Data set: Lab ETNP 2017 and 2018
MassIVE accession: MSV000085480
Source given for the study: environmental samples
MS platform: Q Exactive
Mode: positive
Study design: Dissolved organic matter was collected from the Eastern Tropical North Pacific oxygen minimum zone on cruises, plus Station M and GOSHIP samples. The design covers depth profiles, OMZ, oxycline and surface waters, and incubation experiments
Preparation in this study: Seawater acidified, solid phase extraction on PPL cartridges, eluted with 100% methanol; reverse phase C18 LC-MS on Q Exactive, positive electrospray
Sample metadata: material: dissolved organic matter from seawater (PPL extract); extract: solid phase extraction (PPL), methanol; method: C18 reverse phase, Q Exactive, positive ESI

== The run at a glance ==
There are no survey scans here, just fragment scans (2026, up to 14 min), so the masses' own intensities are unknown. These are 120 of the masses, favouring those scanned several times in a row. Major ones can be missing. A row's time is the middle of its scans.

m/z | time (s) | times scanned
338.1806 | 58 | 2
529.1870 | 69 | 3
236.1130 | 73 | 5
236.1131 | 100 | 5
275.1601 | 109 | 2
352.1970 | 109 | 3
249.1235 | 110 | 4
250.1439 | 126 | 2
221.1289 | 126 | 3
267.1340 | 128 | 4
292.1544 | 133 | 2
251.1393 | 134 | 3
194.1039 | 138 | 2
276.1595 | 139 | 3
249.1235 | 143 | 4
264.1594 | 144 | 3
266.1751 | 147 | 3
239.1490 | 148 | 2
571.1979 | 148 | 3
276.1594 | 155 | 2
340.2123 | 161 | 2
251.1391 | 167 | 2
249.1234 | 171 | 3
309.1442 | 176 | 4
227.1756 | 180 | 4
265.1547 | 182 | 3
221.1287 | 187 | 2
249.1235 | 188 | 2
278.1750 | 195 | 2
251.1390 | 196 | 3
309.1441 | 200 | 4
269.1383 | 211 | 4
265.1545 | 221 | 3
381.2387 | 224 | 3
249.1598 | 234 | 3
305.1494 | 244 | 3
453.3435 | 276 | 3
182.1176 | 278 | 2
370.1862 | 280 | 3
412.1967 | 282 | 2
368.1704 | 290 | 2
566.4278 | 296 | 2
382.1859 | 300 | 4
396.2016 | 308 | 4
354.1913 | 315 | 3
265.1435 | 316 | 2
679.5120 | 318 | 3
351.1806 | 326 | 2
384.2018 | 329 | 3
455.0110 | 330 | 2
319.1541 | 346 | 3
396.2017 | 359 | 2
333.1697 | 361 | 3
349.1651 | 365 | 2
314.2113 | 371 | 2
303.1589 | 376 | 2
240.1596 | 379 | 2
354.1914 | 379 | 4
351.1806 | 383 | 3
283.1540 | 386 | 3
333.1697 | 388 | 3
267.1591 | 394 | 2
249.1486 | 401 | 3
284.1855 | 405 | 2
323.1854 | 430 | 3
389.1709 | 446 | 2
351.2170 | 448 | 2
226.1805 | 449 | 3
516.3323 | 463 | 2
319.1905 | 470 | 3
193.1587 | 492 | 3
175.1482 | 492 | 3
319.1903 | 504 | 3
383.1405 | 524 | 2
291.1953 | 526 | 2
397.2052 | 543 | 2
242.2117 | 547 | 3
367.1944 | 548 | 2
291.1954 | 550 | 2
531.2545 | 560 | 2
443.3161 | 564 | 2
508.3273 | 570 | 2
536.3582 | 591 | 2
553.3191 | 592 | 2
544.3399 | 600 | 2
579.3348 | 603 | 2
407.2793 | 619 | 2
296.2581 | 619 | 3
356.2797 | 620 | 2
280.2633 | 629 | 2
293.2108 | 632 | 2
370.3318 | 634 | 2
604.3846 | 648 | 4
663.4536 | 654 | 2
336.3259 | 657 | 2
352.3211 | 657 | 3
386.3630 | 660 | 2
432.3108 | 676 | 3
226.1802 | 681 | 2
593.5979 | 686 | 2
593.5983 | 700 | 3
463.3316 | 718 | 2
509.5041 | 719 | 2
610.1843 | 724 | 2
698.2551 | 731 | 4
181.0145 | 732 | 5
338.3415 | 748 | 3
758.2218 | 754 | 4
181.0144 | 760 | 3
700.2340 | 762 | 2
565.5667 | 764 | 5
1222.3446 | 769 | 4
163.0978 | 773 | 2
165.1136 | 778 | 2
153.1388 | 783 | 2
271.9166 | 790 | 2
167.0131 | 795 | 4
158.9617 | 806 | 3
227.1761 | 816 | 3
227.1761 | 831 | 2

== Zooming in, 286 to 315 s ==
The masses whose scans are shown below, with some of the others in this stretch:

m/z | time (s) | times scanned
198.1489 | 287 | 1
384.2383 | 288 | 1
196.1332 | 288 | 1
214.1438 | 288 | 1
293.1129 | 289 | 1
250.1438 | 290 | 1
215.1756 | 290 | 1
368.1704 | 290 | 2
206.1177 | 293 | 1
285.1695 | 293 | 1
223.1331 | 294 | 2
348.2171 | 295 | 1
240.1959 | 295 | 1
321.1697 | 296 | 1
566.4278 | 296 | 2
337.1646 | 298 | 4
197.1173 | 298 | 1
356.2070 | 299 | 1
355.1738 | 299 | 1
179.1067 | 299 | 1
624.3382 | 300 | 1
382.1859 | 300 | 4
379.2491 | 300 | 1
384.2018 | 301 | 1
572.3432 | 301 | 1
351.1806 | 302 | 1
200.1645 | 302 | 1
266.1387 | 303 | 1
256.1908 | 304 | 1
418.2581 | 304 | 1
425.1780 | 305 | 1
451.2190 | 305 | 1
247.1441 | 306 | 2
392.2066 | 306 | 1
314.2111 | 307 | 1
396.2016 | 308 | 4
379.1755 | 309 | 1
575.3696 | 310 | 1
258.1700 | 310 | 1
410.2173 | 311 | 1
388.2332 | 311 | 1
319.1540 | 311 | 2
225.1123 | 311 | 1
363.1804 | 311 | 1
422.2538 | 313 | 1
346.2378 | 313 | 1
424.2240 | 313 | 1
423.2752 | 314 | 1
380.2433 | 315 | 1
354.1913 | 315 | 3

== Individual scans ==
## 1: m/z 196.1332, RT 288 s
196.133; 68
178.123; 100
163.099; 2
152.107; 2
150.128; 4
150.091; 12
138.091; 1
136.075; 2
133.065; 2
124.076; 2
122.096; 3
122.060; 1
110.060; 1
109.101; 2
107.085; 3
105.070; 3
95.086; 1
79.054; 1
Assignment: Ion formula C11H18NO2+; adduct and structure open.
Assigned peaks: 150.091: C9H12NO+ (loss of C2H6O); 150.128: C10H16N+ (loss of CH2O2); 178.123: C11H16NO+ (loss of H2O); 196.133: C11H18NO2+ (precursor)

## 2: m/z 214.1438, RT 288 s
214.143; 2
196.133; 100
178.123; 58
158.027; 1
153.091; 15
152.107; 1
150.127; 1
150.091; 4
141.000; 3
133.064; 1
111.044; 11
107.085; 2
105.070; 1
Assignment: Ion C11H20NO3+, likely [M+H]+ of C11H19NO3; structure open.
Assigned peaks: 111.044: C6H7O2+ (loss of C5H13NO); 150.091: C9H12NO+; 153.091: C9H13O2+ (loss of C2H7NO); 178.123: C11H16NO+ (loss of 2 H2O); 196.133: C11H18NO2+ (loss of H2O); 214.143: C11H20NO3+ (precursor)

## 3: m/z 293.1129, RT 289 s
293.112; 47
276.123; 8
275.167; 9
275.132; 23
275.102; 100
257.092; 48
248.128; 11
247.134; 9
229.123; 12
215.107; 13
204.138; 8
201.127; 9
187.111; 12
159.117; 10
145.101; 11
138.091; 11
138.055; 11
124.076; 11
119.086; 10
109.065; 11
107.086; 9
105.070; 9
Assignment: Formula only (level 4): C14H16N2O5, [M+H]+.
Assigned peaks: 105.070: C8H9+ (loss of C6H8N2O5); 107.086: C8H11+ (loss of C6H6N2O5); 109.065: C7H9O+ (loss of C7H8N2O4); 119.086: C9H11+ (loss of C5H6N2O5); 124.076: C7H10NO+ (loss of C7H7NO4); 138.055: C7H8NO2+ (loss of C7H9NO3); 138.091: C8H12NO+ (loss of C6H5NO4); 159.117: C12H15+ (loss of C2H2N2O5); 187.111: C13H15O+ (loss of CH2N2O4); 257.092: C14H13N2O3+ (loss of 2 H2O); 275.102: C14H15N2O4+ (loss of H2O); 293.112: C14H17N2O5+ (precursor)

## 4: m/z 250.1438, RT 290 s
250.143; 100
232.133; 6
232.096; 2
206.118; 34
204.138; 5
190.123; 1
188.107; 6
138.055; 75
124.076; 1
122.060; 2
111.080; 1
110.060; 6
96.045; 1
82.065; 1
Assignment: Ion formula C14H20NO3+; adduct and structure open.
Assigned peaks: 110.060: C6H8NO+ (loss of C8H12O2); 138.055: C7H8NO2+ (loss of C7H12O); 188.107: C12H14NO+ (loss of C2H6O2); 204.138: C13H18NO+ (loss of CH2O2); 206.118: C12H16NO2+ (loss of C2H4O); 232.133: C14H18NO2+ (loss of H2O); 250.143: C14H20NO3+ (precursor)

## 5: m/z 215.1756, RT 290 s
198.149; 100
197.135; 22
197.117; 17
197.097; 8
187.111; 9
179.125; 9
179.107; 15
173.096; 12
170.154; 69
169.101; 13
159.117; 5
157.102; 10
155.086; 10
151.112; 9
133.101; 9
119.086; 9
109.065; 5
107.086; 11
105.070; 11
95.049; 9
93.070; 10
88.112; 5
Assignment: Ion C11H23N2O2+, likely [M+H]+ of C11H22N2O2; structure open.
Ranked candidates for C11H22N2O2 [M+H]+: N'-pentylhexanediamide, CCCCCNC(=O)CCCCC(N)=O, p=21%; N'-(3-methylbutyl)hexanediamide, CC(C)CCNC(=O)CCCCC(N)=O, p=3%; other, p=76%
Assigned peaks: 88.112: C5H14N+ (loss of C6H9NO2); 93.070: C7H9+; 95.049: C6H7O+; 105.070: C8H9+; 107.086: C8H11+; 109.065: C7H9O+; 119.086: C9H11+; 151.112: C10H15O+; 170.154: C10H20NO+ (loss of CH3NO); 198.149: C11H20NO2+ (loss of NH3)

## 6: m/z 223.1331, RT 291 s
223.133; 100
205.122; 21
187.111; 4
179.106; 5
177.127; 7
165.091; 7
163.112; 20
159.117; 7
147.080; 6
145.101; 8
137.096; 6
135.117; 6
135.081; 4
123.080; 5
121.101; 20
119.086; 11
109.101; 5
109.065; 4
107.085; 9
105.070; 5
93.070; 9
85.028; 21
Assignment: Ion formula C13H19O3+; adduct and structure open.
Assigned peaks: 85.028: C4H5O2+ (loss of C9H14O); 93.070: C7H9+ (loss of C6H10O3); 105.070: C8H9+ (loss of C5H10O3); 107.085: C8H11+ (loss of C5H8O3); 109.065: C7H9O+ (loss of C6H10O2); 109.101: C8H13+ (loss of C5H6O3); 119.086: C9H11+ (loss of C4H8O3); 123.080: C8H11O+ (loss of C5H8O2); 135.081: C9H11O+ (loss of C4H8O2); 135.117: C10H15+ (loss of C3H4O3); 137.096: C9H13O+ (loss of C4H6O2); 147.080: C10H11O+ (loss of C3H8O2); 159.117: C12H15+ (loss of CH2O2 + H2O); 163.112: C11H15O+ (loss of C2H4O2); 165.091: C10H13O2+ (loss of C3H6O); 177.127: C12H17O+ (loss of CH2O2); 179.106: C11H15O2+ (loss of C2H4O); 187.111: C13H15O+ (loss of 2 H2O); 205.122: C13H17O2+ (loss of H2O); 223.133: C13H19O3+ (precursor)

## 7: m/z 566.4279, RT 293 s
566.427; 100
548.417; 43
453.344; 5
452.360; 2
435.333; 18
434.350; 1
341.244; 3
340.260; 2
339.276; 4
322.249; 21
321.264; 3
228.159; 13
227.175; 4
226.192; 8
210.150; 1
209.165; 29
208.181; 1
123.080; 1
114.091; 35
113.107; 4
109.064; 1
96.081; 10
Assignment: [M+H]+ of C30H55N5O5; best candidate, uncertain: O=C1CCCCCNC(=O)CCCCCNC(=O)CCCCCNC(=O)CCCCCNC(=O)CCCCCN1.
Ranked candidates for C30H55N5O5 [M+H]+: O=C1CCCCCNC(=O)CCCCCNC(=O)CCCCCNC(=O)CCCCCNC(=O)CCCCCN1, p=58%; other, p=42%
Assigned peaks: 96.081: C6H10N+; 113.107: C6H13N2+; 114.091: C6H12NO+; 209.165: C12H21N2O+; 226.192: C12H24N3O+; 227.175: C12H23N2O2+; 228.159: C12H22NO3+; 322.249: C18H32N3O2+; 339.276: C18H35N4O2+; 340.260: C18H34N3O3+; 341.244: C18H33N2O4+; 435.333: C24H43N4O3+ (loss of C6H13NO2); 452.360: C24H46N5O3+ (loss of C6H10O2); 453.344: C24H45N4O4+ (loss of C6H11NO); 548.417: C30H54N5O4+ (loss of H2O); 566.427: C30H56N5O5+ (precursor)

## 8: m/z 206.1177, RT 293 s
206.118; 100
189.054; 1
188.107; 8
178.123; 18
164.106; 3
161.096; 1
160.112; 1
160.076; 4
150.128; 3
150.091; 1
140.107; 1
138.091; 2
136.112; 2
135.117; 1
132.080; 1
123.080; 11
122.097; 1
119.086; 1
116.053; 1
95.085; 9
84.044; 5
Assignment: Ion formula C12H16NO2+; adduct and structure open.
Assigned peaks: 84.044: C4H6NO+ (loss of C8H10O); 95.085: C7H11+ (loss of C5H5NO2); 122.097: C8H12N+ (loss of C4H4O2); 123.080: C8H11O+ (loss of C4H5NO); 132.080: C9H10N+ (loss of C3H6O2); 136.112: C9H14N+ (loss of C3H2O2); 138.091: C8H12NO+ (loss of C4H4O); 140.107: C8H14NO+ (loss of C4H2O); 150.128: C10H16N+ (loss of C2O2); 160.076: C10H10NO+ (loss of C2H6O); 160.112: C11H14N+ (loss of CH2O2); 164.106: C10H14NO+ (loss of C2H2O); 178.123: C11H16NO+ (loss of CO); 188.107: C12H14NO+ (loss of H2O); 206.118: C12H16NO2+ (precursor)

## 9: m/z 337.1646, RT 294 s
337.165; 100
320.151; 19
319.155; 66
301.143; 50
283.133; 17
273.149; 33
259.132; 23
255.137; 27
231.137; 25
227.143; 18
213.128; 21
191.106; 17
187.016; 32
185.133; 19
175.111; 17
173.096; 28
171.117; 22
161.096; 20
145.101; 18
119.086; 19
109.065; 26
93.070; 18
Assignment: Ion C18H25O6+, likely [M+H]+ of C18H24O6; structure open.
Assigned peaks: 93.070: C7H9+; 109.065: C7H9O+; 119.086: C9H11+; 161.096: C11H13O+ (loss of C7H12O5); 171.117: C13H15+ (loss of C5H10O6); 173.096: C12H13O+ (loss of C6H12O5); 175.111: C12H15O+ (loss of C6H10O5); 185.133: C14H17+ (loss of C4H8O6); 191.106: C12H15O2+ (loss of C6H10O4); 213.128: C15H17O+ (loss of C3H8O5); 227.143: C16H19O+ (loss of C2H6O5); 231.137: C15H19O2+ (loss of C3H6O4); 255.137: C17H19O2+; 259.132: C16H19O3+ (loss of C2H6O3); 273.149: C17H21O3+ (loss of CH2O2 + H2O); 283.133: C18H19O3+ (loss of 3 H2O); 301.143: C18H21O4+ (loss of 2 H2O); 337.165: C18H25O6+ (precursor)

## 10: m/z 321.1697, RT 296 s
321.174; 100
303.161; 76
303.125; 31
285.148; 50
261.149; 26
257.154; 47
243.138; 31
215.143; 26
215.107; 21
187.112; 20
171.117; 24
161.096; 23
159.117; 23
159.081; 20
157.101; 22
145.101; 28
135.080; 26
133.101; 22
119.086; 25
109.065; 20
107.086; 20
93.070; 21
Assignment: Precursor loses 2 H2O to 285.148, C2H4O2 to 261.149, CH2O2 + H2O to 257.154, C6H10O5 to 159.117. Small ions: 171.117 C13H15+, 161.096 C11H13O+, 159.117 C12H15+, 157.101 C12H13+, 135.080 C9H11O+, 119.086 C9H11+, 109.065 C7H9O+, 107.086 C8H11+, 93.070 C7H9+.

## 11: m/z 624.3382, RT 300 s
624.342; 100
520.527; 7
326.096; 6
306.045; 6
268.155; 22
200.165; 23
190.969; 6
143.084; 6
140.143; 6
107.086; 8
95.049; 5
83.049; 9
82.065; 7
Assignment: Formula candidates: C32H50NO11+, score 0.72. If C32H50NO11+: assigned ions: 306.045 C10H12NO10+, 268.155 C14H22NO4+, 200.165 C11H22NO2+, 107.086 C8H11+, 95.049 C6H7O+, 83.049 C5H7O+.

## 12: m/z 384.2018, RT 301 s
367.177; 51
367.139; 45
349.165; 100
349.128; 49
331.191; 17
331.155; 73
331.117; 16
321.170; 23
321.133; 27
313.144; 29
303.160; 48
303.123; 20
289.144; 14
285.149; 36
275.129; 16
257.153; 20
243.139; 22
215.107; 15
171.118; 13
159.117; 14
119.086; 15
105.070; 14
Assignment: Precursor loses H2O + NH3 to 349.165. Small ions: 159.117 C12H15+, 105.070 C8H9+.

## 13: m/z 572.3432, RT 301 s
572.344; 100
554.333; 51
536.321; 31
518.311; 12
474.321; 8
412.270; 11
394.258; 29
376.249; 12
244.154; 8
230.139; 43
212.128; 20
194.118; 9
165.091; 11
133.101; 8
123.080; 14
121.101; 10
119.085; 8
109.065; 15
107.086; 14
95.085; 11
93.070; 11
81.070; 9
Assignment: Ion formula C29H50NO10+; adduct and structure open.
Assigned peaks: 81.070: C6H9+; 93.070: C7H9+; 95.085: C7H11+; 107.086: C8H11+; 109.065: C7H9O+; 119.085: C9H11+; 123.080: C8H11O+; 165.091: C10H13O2+; 194.118: C11H16NO2+; 212.128: C11H18NO3+; 230.139: C11H20NO4+; 244.154: C12H22NO4+; 376.249: C22H34NO4+ (loss of C7H16O6); 394.258: C22H36NO5+ (loss of C7H14O5); 412.270: C22H38NO6+ (loss of C7H12O4); 474.321: C28H44NO5+; 518.311: C29H44NO7+ (loss of 3 H2O); 536.321: C29H46NO8+ (loss of 2 H2O); 554.333: C29H48NO9+ (loss of H2O); 572.344: C29H50NO10+ (precursor)

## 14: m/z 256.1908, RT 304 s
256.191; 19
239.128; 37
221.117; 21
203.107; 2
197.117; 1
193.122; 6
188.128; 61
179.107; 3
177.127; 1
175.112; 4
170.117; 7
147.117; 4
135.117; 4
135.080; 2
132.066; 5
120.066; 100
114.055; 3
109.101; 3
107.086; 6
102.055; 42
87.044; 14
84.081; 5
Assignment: Ion formula C14H26NO3+; adduct and structure open.
Assigned peaks: 84.081: C5H10N+ (loss of C9H16O3); 87.044: C4H7O2+ (loss of C10H19NO); 102.055: C4H8NO2+ (loss of C10H18O); 107.086: C8H11+ (loss of C6H15NO3); 120.066: C4H10NO3+ (loss of C10H16); 132.066: C5H10NO3+ (loss of C9H16); 135.117: C10H15+ (loss of C4H11NO3); 170.117: C9H16NO2+ (loss of C5H10O); 188.128: C9H18NO3+ (loss of C5H8); 193.122: C12H17O2+; 256.191: C14H26NO3+ (precursor)

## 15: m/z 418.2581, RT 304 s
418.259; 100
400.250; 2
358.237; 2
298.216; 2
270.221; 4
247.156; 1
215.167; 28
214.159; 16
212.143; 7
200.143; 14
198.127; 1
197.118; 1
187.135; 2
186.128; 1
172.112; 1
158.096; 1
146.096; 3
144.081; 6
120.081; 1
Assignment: Ion C24H36NO5+, likely [M+H]+ of C24H35NO5; structure open.
Assigned peaks: 144.081: C10H10N+; 146.096: C10H12N+; 158.096: C11H12N+; 186.128: C13H16N+; 200.143: C14H18N+; 212.143: C15H18N+; 214.159: C15H20N+; 215.167: C15H21N+•; 270.221: C19H28N+ (loss of C5H8O5); 298.216: C20H28NO+ (loss of C4H8O4); 358.237: C22H32NO3+ (loss of C2H4O2); 418.259: C24H36NO5+ (precursor)

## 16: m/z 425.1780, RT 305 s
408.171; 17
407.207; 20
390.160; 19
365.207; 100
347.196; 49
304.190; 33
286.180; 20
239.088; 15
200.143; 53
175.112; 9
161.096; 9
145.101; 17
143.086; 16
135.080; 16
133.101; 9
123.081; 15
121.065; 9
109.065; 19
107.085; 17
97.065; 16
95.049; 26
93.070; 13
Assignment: Small ions: 161.096 C11H13O+, 135.080 C9H11O+, 123.081 C8H11O+, 121.065 C8H9O+, 109.065 C7H9O+, 107.085 C8H11+, 97.065 C6H9O+, 95.049 C6H7O+, 93.070 C7H9+.

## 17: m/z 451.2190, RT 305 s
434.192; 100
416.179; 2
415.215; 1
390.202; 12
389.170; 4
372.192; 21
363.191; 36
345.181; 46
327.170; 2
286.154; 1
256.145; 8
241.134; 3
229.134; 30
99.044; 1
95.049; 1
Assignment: Tentative composition C21H31N4O7+.
Assigned peaks: 229.134: C14H17N2O+; 256.145: C15H18N3O+ (loss of C6H13NO6); 345.181: C19H25N2O4+ (loss of C2H6N2O3); 363.191: C19H27N2O5+ (loss of C2H4N2O2); 372.192: C20H26N3O4+ (loss of CH5NO3); 390.202: C20H28N3O5+ (loss of CH3NO2); 434.192: C21H28N3O7+ (loss of NH3)

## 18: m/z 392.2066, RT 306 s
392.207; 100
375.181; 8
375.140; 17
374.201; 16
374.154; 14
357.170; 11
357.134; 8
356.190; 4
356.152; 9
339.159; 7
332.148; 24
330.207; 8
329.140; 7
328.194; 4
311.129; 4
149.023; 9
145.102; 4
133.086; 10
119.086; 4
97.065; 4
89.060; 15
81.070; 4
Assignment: Ion formula C21H30NO6+; adduct and structure open.
Assigned peaks: 81.070: C6H9+; 97.065: C6H9O+; 119.086: C9H11+; 149.023: C8H5O3+; 330.207: C20H28NO3+ (loss of CH2O3); 332.148: C18H22NO5+ (loss of C3H8O); 339.159: C21H23O4+ (loss of 2 H2O + NH3); 357.170: C21H25O5+ (loss of H2O + NH3); 375.181: C21H27O6+ (loss of NH3); 392.207: C21H30NO6+ (precursor)

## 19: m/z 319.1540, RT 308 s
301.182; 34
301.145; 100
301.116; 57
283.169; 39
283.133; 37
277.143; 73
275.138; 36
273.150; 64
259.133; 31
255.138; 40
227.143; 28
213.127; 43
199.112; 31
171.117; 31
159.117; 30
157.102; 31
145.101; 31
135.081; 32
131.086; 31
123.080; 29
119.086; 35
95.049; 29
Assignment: Precursor loses 2 H2O to 283.133, C2H2O to 277.143, CH2O2 + H2O to 255.138, C6H10O5 to 157.102. Small ions: 171.117 C13H15+, 159.117 C12H15+, 135.081 C9H11O+, 131.086 C10H11+, 123.080 C8H11O+, 119.086 C9H11+, 95.049 C6H7O+.

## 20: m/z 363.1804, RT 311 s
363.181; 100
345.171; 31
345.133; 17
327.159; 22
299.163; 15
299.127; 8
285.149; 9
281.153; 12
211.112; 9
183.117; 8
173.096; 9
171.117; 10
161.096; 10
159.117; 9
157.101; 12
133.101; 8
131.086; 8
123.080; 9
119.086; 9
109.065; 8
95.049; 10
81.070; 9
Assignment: Ion C20H27O6+, likely [M+H]+ of C20H26O6; structure open.
Assigned peaks: 81.070: C6H9+; 95.049: C6H7O+; 109.065: C7H9O+; 119.086: C9H11+; 123.080: C8H11O+; 131.086: C10H11+; 157.101: C12H13+; 159.117: C12H15+; 161.096: C11H13O+; 171.117: C13H15+ (loss of C7H12O6); 173.096: C12H13O+ (loss of C8H14O5); 183.117: C14H15+ (loss of C6H12O6); 211.112: C15H15O+ (loss of C5H12O5); 281.153: C19H21O2+; 285.149: C18H21O3+ (loss of C2H6O3); 299.127: C18H19O4+; 299.163: C19H23O3+ (loss of CH2O2 + H2O); 327.159: C20H23O4+ (loss of 2 H2O); 345.171: C20H25O5+ (loss of H2O); 363.181: C20H27O6+ (precursor)

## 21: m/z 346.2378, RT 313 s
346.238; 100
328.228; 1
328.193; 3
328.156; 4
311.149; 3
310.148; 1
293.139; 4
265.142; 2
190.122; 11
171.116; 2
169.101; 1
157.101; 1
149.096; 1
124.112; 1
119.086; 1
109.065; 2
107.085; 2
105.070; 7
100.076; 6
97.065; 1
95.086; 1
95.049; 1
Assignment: Ion C21H32NO3+, likely [M+H]+ of C21H31NO3; structure open.
Ranked candidates for C21H31NO3 [M+H]+: C=C1C2CCC3(C1O)C1CC4C5(C)CCC(O)C4(C1N(C)C5)C3C2O, p=10%; Samandaridine, CC12CCC3C(CCC4CC5NCC(O5)C43C)C1CC1OC(=O)CC12, p=5%; other, p=85%
Assigned peaks: 95.049: C6H7O+; 95.086: C7H11+; 97.065: C6H9O+; 100.076: C5H10NO+; 105.070: C8H9+; 107.085: C8H11+; 109.065: C7H9O+; 119.086: C9H11+; 124.112: C8H14N+; 149.096: C10H13O+ (loss of C11H19NO2); 157.101: C12H13+ (loss of C9H19NO3); 169.101: C13H13+ (loss of C8H19NO3); 171.116: C13H15+ (loss of C8H17NO3); 190.122: C12H16NO+ (loss of C9H16O2); 346.238: C21H32NO3+ (precursor)

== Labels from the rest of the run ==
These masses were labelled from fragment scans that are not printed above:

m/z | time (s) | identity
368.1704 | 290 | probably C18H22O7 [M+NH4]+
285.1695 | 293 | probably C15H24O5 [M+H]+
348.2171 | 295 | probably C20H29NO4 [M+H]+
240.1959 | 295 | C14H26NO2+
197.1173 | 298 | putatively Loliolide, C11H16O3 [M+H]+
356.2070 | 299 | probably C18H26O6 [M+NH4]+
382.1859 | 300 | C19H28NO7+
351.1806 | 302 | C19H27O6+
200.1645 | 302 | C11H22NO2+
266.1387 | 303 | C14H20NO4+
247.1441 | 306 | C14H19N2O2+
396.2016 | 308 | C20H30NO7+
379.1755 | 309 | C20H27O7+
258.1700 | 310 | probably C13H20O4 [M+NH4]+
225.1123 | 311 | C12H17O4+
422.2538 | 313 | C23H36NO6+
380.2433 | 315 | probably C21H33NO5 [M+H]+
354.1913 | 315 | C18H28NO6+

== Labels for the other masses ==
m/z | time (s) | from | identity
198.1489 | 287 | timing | probably [M+H-NH3]+ of the molecule that gives 215.1756 (C11H22N2O2)
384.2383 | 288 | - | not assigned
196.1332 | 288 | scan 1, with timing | probably [M+H-H2O]+ of the molecule that gives 214.1438 (C11H19NO3)
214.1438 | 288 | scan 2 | probably C11H19NO3 [M+H]+
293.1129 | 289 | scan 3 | probably C14H16N2O5 [M+H]+
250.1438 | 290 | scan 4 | C14H20NO3+
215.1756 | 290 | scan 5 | probably C11H22N2O2 [M+H]+
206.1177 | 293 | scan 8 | C12H16NO2+
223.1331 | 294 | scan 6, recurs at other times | C13H19O3+ (perhaps background, or a peak's tail)
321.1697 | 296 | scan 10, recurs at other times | not assigned (perhaps background, or a peak's tail)
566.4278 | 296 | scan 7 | tentatively O=C1CCCCCNC(=O)CCCCCNC(=O)CCCCCNC(=O)CCCCCNC(=O)CCCCCN1, C30H55N5O5 [M+H]+, usually a lab contaminant
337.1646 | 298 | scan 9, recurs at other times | probably C18H24O6 [M+H]+ (perhaps background, or a peak's tail)
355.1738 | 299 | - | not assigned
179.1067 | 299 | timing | probably [M+H-H2O]+ of the molecule that gives 197.1173 (putatively Loliolide)
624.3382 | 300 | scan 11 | not assigned
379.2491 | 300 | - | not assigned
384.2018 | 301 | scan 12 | not assigned
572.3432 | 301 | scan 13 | C29H50NO10+
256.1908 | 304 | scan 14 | C14H26NO3+
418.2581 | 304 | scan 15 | probably C24H35NO5 [M+H]+
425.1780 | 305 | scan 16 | not assigned
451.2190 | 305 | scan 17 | tentatively C21H31N4O7+
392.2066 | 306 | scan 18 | C21H30NO6+
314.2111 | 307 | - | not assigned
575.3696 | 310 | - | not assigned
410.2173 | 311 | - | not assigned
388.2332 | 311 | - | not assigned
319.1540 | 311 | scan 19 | not assigned
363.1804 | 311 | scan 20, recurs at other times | probably C20H26O6 [M+H]+ (perhaps background, or a peak's tail)
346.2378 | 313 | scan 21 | probably C21H31NO3 [M+H]+
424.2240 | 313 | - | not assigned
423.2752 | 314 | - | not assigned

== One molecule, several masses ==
- At 288 s, 2 masses probably come from one molecule, C11H19NO3: 214.1438 [M+H]+ and 196.1332 [M+H-H2O]+.
- At 290 s, 2 masses probably come from one molecule, C11H22N2O2: 215.1756 [M+H]+ and 198.1489 [M+H-NH3]+.
- At 298 s, 2 masses probably come from one molecule, putatively Loliolide (C11H16O3): 197.1173 [M+H]+ and 179.1067 [M+H-H2O]+.